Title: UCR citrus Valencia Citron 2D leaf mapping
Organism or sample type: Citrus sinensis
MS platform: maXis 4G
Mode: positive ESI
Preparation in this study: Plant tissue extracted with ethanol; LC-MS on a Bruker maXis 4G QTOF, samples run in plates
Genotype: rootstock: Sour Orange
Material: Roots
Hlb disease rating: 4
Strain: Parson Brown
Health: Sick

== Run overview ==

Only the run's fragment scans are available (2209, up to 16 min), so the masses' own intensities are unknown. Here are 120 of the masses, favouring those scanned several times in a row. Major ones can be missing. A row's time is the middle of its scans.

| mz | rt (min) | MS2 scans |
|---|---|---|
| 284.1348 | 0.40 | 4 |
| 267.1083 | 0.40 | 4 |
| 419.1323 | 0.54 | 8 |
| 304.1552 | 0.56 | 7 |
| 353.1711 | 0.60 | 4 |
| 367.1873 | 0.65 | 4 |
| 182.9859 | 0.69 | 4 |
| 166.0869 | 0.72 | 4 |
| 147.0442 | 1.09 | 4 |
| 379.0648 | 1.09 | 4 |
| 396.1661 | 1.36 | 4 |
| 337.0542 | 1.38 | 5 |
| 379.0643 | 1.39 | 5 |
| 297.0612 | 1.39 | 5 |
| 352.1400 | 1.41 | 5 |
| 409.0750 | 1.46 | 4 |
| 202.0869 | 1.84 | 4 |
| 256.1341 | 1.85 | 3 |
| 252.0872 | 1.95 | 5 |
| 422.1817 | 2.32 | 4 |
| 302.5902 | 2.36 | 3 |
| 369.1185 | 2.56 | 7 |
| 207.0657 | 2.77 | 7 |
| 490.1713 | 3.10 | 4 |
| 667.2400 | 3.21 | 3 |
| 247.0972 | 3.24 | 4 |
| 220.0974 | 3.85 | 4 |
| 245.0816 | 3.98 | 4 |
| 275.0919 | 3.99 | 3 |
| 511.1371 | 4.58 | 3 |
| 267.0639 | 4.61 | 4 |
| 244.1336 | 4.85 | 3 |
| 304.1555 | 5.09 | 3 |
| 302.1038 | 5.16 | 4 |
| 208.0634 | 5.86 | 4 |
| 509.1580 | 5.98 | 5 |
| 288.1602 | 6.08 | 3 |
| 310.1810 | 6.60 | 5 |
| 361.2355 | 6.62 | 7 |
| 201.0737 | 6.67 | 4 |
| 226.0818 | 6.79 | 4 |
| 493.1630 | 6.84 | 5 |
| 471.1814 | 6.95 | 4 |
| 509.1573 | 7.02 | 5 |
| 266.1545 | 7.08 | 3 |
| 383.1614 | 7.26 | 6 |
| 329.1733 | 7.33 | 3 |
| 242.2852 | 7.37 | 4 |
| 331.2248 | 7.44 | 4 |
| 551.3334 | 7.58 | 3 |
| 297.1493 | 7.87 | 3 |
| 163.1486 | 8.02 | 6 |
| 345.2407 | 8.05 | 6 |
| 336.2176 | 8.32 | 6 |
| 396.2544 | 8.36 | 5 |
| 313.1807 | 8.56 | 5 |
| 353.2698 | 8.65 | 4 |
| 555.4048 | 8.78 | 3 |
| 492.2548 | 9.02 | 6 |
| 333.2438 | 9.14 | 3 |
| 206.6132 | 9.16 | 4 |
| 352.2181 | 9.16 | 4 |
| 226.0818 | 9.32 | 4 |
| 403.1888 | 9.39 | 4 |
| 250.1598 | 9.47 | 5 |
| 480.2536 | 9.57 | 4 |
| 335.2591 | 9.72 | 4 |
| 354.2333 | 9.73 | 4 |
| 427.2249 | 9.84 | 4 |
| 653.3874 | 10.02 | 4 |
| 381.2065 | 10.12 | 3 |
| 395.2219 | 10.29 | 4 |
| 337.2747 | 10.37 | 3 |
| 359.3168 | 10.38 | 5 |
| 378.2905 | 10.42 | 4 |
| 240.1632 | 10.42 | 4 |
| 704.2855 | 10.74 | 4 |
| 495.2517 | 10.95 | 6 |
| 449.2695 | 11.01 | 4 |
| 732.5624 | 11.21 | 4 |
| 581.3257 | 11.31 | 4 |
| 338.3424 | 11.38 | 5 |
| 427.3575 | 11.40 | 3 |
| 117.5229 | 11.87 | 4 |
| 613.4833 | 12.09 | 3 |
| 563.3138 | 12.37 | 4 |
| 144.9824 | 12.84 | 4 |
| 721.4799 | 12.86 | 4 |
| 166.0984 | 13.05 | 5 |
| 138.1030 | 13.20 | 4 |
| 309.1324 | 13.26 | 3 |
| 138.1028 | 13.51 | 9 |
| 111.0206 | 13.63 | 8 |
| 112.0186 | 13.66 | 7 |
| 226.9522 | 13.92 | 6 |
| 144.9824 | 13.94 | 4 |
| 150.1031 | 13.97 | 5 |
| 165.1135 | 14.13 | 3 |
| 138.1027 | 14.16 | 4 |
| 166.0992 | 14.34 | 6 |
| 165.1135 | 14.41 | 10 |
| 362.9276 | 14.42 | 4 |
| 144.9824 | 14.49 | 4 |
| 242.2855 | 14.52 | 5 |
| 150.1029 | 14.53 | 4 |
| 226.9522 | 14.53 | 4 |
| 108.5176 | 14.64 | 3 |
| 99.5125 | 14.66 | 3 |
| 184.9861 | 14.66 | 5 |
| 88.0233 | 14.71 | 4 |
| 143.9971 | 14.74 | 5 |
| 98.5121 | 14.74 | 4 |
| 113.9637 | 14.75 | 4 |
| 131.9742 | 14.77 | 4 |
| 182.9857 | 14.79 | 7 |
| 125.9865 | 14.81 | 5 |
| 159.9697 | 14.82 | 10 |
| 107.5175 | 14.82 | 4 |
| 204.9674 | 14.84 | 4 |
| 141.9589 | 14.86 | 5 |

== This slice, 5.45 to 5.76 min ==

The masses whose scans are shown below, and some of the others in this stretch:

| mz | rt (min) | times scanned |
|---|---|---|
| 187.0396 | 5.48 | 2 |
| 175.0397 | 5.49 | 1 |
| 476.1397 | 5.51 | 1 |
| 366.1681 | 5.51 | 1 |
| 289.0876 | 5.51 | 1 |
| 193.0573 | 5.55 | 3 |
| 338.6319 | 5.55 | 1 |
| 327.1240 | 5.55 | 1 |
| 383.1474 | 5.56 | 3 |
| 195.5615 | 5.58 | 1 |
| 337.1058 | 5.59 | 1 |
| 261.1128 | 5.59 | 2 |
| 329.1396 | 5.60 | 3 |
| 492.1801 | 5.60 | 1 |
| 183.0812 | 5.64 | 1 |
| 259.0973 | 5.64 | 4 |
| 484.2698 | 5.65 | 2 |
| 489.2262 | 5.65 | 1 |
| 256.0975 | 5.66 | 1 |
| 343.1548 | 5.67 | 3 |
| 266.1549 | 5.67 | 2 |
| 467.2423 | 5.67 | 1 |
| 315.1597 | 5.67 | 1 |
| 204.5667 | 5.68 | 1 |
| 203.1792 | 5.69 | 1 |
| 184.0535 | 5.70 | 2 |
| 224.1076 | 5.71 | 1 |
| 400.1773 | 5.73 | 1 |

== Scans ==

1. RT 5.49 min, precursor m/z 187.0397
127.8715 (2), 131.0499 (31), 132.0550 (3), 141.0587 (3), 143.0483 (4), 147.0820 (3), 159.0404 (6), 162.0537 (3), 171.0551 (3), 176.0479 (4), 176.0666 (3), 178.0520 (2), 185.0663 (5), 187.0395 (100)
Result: Ion C11H7O3+, likely [M+H]+ of C11H6O3; structure open. (p = 0.81). Class: Coumarins and derivatives. A better scan would help confirm this.
Structure candidates for C11H6O3 [M+H]+, most likely first:
  angelicin, O=c1ccc2ccc3occc3c2o1 18%
  Pseudoisopsoralen, O=c1ccc2ccc3ccoc3c2o1 9%
  Psoralen, O=c1ccc2cc3ccoc3cc2o1 7%
  pyrano[3,2-b][1]benzofuran-2-one, O=c1ccc2oc3ccccc3c2o1 7%
  furo[2,3-f]chromen-9-one, O=c1ccoc2ccc3ccoc3c12 6%
  none of these 53%

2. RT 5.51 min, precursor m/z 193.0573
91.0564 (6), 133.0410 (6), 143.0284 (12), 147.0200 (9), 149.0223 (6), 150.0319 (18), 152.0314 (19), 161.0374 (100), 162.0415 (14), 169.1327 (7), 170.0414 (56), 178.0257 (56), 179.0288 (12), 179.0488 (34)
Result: Reads as calcium adduct ion (CaC6H17O2S+). (p = 0.59)

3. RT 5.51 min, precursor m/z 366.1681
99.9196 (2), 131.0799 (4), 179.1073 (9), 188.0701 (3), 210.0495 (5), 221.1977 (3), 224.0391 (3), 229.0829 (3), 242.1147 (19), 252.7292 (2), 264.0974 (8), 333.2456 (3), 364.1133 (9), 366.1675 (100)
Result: Peaks explained: 242.1147 C13H17NNaO2+, 179.1073 C11H15O2+. Ion C20H25NNaO4+, likely [M+Na]+ of C20H25NO4; structure open.

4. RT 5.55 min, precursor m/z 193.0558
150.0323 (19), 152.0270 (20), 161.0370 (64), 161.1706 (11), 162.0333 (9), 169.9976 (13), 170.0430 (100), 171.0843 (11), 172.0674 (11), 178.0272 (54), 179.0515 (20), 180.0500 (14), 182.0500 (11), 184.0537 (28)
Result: Reads as calcium adduct ion (CaC6H17O2S+). (p = 0.59)

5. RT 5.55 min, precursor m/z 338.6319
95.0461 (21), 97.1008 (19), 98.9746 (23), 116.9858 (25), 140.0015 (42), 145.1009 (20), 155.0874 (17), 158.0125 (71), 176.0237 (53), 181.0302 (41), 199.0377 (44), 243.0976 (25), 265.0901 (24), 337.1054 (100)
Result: Small ions: 97.1008 C7H13+. Formula: undetermined. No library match.

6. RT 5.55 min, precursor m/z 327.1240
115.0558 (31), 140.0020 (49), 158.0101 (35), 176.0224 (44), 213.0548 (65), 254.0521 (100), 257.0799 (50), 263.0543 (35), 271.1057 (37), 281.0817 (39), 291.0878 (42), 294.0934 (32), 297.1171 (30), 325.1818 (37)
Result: Precursor loses C2H6O to 281.0817. Assigned ions: 281.0817 C17H13O4+, 213.0548 C13H9O3+. Best ion formula, uncertain: C19H19O5+. Some main peaks are unassigned, so the spectrum may be mixed.

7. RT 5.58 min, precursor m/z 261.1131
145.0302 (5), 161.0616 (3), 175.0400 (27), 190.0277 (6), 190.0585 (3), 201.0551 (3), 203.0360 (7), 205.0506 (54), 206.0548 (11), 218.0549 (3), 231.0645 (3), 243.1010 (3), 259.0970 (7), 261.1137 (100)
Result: Precursor loses C4H8 to 205.0506. The ion is C15H17O4+. A better scan would help confirm this. (p = 0.93).
Structure candidates for C15H16O4 [M+H]+, most likely first:
  Kanzonol Q, COc1c2c(cc3oc(=O)ccc13)OC(C)(C)CC2 5%
  COc1cc2ccc(=O)oc2c2c1OC(C)(C)CC2 3%
  5-hydroxy-8-methoxy-3-(1-pentenyl)isocoumarin, CCCC=Cc1cc2c(O)ccc(OC)c2c(=O)o1 3%
  5-hydroxy-7-methoxy-6-(3-methylbut-2-enyl)chromen-2-one, COc1cc2oc(=O)ccc2c(O)c1CC=C(C)C 3%
  none of these 86%

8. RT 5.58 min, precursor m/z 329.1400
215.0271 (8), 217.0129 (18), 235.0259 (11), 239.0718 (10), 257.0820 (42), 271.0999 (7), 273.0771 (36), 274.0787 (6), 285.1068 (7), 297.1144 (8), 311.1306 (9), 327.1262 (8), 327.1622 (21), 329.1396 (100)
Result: Precursor loses CH4O to 297.1144, C4H8 to 273.0771. Assigned ions: 273.0771 C15H13O5+, 257.0820 C15H13O4+. Best ion formula, uncertain: C19H21O5+.

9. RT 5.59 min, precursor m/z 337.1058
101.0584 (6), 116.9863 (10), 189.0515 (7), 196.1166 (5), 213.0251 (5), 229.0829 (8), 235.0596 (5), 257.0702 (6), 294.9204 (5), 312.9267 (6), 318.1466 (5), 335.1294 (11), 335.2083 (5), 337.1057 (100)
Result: The ion is C18H18NaO5+. Another ion of the same compound would help confirm this.

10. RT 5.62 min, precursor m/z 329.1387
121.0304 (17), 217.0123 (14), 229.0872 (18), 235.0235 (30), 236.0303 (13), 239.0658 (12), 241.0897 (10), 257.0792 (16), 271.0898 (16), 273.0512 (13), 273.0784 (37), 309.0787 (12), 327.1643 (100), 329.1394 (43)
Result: Best ion formula, uncertain: C19H21O5+. A better scan would help confirm this. Some main peaks are unassigned, so the spectrum may be mixed.

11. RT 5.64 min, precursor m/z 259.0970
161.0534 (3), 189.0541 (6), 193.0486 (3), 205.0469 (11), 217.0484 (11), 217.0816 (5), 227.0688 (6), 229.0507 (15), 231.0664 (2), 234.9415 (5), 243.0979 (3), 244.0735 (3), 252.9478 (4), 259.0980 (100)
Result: Precursor loses C2H4 to 231.0664. Fragments: 231.0664 C13H11O4+, 229.0507 C13H9O4+, 189.0541 C11H9O3+. Ion C15H15O4+, likely [M+H]+ of C15H14O4; structure open.

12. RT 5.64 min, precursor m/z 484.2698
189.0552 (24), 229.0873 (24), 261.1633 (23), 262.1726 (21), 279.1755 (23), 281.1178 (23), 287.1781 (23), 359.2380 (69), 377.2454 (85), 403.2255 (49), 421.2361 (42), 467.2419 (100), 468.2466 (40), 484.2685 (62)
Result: Precursor loses NH3 to 467.2419. Peaks explained: 467.2419 C28H35O6+, 359.2380 C26H31O+, 281.1178 C18H17O3+, 261.1633 C20H21+, 229.0873 C14H13O3+, 189.0552 C11H9O3+. Ion C28H38NO6+, likely [M+NH4]+ of C28H34O6; structure open. (p = 0.82)

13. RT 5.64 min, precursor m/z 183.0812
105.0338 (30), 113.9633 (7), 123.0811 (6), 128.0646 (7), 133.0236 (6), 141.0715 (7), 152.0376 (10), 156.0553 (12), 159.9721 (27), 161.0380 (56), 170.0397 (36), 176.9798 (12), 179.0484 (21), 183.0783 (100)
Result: Precursor loses CH5N to 152.0376, C2H2O to 141.0715, C6H6 to 105.0338. Formula: undetermined. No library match.

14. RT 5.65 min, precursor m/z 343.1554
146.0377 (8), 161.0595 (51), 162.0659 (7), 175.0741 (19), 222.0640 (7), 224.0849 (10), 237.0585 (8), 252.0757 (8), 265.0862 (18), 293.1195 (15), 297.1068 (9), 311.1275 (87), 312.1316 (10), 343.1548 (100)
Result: Precursor loses CH4O to 311.1275. The ion is C20H23O5+. A better scan would help confirm this. (p = 0.93)

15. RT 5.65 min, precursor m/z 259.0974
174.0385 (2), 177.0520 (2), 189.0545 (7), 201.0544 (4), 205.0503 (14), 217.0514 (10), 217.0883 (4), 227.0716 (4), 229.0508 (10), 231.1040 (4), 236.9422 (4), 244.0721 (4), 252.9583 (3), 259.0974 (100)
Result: Precursor loses CH4O to 227.0716. Assigned product ions: 229.0508 C13H9O4+, 205.0503 C11H9O4+, 201.0544 C12H9O3+, 189.0545 C11H9O3+. Ion C15H15O4+, likely [M+H]+ of C15H14O4; structure open.

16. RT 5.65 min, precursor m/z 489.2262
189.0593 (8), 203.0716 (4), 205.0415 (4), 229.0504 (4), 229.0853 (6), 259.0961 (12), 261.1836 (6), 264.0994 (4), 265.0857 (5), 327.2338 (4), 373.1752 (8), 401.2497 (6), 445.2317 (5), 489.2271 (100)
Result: Elutes with scan 12, and the two masses fit one molecule, C28H34O6, as [M+NH4]+ there and [M+Na]+ here. That would make the ion C28H34NaO6+.

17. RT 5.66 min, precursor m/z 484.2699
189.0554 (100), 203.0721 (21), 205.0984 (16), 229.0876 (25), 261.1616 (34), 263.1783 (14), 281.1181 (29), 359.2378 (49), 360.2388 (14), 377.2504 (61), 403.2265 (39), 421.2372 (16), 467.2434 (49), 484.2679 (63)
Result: Precursor loses NH3 to 467.2434. Best ion formula, uncertain: C28H38NO6+. Another ion of the same compound would help confirm this. (p = 0.68)

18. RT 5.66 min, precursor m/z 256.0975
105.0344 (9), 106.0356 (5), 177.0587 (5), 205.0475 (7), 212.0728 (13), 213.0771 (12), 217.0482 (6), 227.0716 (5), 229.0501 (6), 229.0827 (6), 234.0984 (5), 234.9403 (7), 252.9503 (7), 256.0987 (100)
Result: Best ion formula, uncertain: C15H14NO3+.

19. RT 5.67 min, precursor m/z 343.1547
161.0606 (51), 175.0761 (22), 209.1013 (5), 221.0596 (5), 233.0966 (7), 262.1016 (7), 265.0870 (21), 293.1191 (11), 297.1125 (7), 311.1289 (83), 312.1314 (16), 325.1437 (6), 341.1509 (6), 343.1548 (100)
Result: Peaks explained: 311.1289 C19H19O4+, 175.0761 C11H11O2+, 161.0606 C10H9O2+. Ion C20H23O5+, likely [M+H]+ of C20H22O5; structure open. (p = 0.92)

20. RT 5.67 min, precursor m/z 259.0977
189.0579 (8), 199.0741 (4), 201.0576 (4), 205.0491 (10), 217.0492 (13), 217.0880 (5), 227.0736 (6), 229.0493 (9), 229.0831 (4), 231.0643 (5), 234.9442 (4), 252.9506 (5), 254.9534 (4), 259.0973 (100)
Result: Precursor loses C2H2O to 217.0880. Fragment formulas: 229.0493 C13H9O4+, 217.0492 C12H9O4+, 205.0491 C11H9O4+. The ion is C15H15O4+.

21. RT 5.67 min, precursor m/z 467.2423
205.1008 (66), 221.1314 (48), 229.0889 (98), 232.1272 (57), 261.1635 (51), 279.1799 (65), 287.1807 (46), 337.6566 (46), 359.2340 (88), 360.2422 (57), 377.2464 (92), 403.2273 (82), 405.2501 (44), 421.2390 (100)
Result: Comes out with scan 12, and the two masses fit one molecule, C28H34O6, as [M+NH4]+ there and [M+H]+ here. From this scan alone: Assigned product ions: 377.2464 C24H34NaO2+, 359.2340 C24H32NaO+, 205.1008 C16H13+. Best ion formula, uncertain: C26H36NaO6+.

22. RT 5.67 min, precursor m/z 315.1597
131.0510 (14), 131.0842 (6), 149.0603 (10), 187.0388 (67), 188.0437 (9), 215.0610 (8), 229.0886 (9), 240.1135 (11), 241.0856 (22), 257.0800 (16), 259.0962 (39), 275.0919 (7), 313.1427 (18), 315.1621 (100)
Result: Precursor loses C4H8 to 259.0962. Tentative formulas, best first: C19H23O4+, score 0.64. Assuming C19H23O4+: peaks explained: 259.0962 C15H15O4+, 187.0388 C11H7O3+. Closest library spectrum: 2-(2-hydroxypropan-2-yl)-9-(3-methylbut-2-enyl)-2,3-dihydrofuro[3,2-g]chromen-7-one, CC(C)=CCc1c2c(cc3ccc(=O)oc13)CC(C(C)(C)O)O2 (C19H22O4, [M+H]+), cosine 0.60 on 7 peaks; too weak to name it.

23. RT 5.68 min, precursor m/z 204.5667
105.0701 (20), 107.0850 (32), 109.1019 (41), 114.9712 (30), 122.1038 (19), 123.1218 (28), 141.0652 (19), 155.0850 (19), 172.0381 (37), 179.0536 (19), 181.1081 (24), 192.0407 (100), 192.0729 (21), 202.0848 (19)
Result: Formula: undetermined. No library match.

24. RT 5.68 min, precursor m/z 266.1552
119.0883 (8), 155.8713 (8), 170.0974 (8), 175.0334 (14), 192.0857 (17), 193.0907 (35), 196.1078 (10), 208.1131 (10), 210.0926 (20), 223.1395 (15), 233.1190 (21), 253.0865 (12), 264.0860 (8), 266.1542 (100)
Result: Precursor loses C4H8 to 210.0926. Best ion formula, uncertain: C18H20NO+. A better scan would help confirm this.

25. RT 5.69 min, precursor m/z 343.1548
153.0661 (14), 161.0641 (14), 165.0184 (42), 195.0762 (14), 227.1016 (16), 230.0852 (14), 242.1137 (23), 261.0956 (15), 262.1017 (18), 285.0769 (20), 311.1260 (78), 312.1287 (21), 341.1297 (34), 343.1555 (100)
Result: Fragment formulas: 285.0769 C16H13O5+, 165.0184 C8H5O4+. Best ion formula, uncertain: C20H23O5+.

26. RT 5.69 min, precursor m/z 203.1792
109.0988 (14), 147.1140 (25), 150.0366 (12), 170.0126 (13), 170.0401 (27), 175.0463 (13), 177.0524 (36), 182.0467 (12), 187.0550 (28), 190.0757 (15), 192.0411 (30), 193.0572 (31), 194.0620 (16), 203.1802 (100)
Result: Best ion formula, uncertain: C15H23+. A better scan would help confirm this. Some main peaks are unassigned, so the spectrum may be mixed.

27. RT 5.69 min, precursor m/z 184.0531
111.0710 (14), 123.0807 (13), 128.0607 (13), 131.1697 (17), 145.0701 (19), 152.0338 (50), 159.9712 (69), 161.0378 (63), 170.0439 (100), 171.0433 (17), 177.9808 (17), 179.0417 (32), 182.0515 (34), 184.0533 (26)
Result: Small ions: 123.0807 C8H11O+. Formula: undetermined. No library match.

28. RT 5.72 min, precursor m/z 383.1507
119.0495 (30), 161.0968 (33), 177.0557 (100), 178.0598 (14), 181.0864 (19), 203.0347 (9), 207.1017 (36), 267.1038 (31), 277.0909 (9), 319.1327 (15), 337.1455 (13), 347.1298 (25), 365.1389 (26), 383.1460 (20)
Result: Fragment formulas: 207.1017 C12H15O3+, 177.0557 C10H9O3+. Ion C22H23O6+, likely [M+H]+ of C22H22O6; structure open. (p = 0.93)

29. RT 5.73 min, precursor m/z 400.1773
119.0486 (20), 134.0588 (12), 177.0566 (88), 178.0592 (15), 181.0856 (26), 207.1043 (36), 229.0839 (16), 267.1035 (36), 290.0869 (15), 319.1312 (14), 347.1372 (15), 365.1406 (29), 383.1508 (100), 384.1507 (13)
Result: Precursor loses NH3 to 383.1508, H2O + NH3 to 365.1406. Best ion formula, uncertain: C22H26NO6+. Another ion of the same compound would help confirm this. (p = 0.85)

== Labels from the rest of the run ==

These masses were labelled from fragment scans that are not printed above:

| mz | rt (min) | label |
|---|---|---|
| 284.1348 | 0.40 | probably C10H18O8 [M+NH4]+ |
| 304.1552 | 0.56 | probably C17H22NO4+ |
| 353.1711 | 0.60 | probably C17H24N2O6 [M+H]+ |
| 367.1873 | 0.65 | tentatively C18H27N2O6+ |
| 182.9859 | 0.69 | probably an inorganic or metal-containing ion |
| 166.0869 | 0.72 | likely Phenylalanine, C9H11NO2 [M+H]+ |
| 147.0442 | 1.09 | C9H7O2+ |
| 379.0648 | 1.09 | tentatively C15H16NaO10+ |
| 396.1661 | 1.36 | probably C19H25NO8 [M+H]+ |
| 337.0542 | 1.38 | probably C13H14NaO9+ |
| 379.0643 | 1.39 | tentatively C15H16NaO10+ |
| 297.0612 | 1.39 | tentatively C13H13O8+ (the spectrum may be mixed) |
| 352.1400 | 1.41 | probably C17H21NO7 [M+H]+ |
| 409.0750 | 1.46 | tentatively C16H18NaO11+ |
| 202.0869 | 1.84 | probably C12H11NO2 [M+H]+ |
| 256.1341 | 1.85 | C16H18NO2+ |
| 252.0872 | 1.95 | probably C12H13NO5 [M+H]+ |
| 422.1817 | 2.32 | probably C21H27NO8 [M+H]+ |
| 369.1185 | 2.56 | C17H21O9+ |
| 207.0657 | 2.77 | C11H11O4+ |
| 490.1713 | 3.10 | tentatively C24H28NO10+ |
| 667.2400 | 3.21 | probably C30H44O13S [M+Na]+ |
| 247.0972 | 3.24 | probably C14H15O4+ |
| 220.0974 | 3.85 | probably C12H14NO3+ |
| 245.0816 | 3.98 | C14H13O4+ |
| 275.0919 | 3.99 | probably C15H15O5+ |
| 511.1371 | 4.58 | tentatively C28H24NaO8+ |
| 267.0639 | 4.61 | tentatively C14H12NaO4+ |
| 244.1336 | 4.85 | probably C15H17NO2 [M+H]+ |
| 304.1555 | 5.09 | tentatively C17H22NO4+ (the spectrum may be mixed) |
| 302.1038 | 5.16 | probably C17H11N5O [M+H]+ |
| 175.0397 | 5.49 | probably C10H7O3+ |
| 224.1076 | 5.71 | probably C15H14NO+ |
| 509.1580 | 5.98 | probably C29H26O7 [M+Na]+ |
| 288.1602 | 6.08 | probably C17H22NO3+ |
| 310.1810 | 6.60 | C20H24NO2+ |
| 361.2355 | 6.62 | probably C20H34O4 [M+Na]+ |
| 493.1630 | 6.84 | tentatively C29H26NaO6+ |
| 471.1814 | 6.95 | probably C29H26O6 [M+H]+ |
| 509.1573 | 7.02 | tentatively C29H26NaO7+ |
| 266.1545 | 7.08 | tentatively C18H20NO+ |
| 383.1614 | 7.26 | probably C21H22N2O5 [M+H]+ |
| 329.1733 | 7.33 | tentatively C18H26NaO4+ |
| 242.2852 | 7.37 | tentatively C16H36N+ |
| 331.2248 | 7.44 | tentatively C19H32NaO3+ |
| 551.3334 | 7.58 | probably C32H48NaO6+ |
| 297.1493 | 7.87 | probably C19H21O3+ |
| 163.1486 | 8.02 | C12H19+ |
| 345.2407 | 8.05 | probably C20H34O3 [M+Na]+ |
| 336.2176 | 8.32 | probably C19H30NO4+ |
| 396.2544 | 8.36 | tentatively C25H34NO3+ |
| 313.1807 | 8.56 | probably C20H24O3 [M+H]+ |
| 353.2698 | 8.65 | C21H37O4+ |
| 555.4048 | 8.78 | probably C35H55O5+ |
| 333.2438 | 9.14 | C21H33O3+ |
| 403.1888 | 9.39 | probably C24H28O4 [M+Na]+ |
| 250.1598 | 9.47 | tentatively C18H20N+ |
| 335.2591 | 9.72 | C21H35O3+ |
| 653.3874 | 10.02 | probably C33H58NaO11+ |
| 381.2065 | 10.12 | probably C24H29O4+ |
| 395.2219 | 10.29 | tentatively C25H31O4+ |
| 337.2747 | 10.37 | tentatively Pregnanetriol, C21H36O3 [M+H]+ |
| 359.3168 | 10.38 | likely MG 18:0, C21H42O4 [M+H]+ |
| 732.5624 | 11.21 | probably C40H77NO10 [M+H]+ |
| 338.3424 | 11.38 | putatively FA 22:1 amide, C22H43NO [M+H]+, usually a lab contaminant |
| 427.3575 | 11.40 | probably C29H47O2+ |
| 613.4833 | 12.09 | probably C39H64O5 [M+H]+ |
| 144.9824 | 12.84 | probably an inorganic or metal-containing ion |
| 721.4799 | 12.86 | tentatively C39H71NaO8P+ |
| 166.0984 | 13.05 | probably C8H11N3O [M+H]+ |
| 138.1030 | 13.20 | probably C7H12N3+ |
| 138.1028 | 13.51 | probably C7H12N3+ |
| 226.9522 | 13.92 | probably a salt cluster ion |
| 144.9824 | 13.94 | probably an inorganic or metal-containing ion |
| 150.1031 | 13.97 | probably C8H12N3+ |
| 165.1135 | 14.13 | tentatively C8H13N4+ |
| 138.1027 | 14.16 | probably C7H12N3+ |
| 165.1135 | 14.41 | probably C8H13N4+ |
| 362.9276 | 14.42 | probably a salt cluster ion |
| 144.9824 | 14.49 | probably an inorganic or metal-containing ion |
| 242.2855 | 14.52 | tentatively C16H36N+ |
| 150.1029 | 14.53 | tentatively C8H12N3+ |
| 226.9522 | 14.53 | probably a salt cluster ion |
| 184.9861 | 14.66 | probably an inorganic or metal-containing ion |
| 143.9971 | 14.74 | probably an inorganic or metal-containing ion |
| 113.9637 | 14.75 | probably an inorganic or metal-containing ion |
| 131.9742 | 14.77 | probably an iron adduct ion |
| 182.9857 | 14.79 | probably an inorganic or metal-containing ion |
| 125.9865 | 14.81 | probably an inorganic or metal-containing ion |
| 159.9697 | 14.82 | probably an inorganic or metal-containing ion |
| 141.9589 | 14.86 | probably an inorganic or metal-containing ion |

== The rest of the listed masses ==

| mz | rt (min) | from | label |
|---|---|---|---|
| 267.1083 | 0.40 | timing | probably [M+H]+ of the molecule that gives 284.1348 (C10H18O8) |
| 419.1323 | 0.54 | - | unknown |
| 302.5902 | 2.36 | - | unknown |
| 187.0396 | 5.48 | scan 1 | probably C11H6O3 [M+H]+ |
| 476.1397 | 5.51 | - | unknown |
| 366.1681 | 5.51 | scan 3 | probably C20H25NO4 [M+Na]+ |
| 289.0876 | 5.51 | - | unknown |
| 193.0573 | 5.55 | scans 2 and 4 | probably a calcium adduct ion |
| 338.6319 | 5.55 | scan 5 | unknown |
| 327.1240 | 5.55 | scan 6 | tentatively C19H19O5+ (the spectrum may be mixed) |
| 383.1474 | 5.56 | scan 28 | probably C22H22O6 [M+H]+ |
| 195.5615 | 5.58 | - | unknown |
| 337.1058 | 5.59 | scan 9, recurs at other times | probably C18H18NaO5+ (perhaps background, or a peak's tail) |
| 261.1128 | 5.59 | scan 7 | probably C15H17O4+ |
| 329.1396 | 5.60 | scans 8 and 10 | tentatively C19H21O5+ |
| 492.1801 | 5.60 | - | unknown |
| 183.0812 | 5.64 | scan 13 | unknown |
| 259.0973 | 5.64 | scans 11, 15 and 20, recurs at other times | probably C15H14O4 [M+H]+ (perhaps background, or a peak's tail) |
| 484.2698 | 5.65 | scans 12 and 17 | probably C28H34O6 [M+NH4]+ |
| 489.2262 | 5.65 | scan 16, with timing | probably [M+Na]+ of the molecule that gives 484.2698 (C28H34O6) |
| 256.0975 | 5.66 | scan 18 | tentatively C15H14NO3+ |
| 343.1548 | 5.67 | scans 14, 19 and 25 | probably C20H22O5 [M+H]+ |
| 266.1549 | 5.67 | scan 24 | tentatively C18H20NO+ |
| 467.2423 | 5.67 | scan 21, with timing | tentatively C26H36NaO6+, though it may just be [M+H]+ of the molecule that gives 484.2698 (C28H34O6) |
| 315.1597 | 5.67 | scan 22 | unknown |
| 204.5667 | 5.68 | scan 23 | unknown |
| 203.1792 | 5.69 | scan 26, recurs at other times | tentatively C15H23+ (the spectrum may be mixed) (perhaps background, or a peak's tail) |
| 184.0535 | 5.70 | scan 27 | unknown |
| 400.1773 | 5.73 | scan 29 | tentatively C22H26NO6+ |
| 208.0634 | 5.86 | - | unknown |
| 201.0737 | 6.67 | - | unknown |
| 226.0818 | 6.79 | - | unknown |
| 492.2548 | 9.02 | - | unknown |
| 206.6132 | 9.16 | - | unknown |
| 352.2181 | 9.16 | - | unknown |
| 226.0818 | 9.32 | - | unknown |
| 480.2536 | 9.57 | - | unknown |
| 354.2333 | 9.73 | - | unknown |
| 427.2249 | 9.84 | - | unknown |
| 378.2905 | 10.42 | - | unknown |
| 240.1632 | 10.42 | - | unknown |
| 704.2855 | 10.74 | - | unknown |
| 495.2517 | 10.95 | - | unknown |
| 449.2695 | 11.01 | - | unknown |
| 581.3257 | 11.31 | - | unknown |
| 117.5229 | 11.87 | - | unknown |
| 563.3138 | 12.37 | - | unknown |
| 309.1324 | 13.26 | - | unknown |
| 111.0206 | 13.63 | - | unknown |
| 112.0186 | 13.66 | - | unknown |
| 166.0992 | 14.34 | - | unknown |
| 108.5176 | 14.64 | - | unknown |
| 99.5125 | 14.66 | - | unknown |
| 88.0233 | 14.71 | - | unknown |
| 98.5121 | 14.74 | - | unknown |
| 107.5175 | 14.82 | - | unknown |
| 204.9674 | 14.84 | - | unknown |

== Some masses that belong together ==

- At 0.40 min, 2 masses probably come from one molecule, C10H18O8: 284.1348 [M+NH4]+ and 267.1083 [M+H]+.
- At 5.65 min, 2 masses probably come from one molecule, C28H34O6: 484.2698 [M+NH4]+ and 489.2262 [M+Na]+.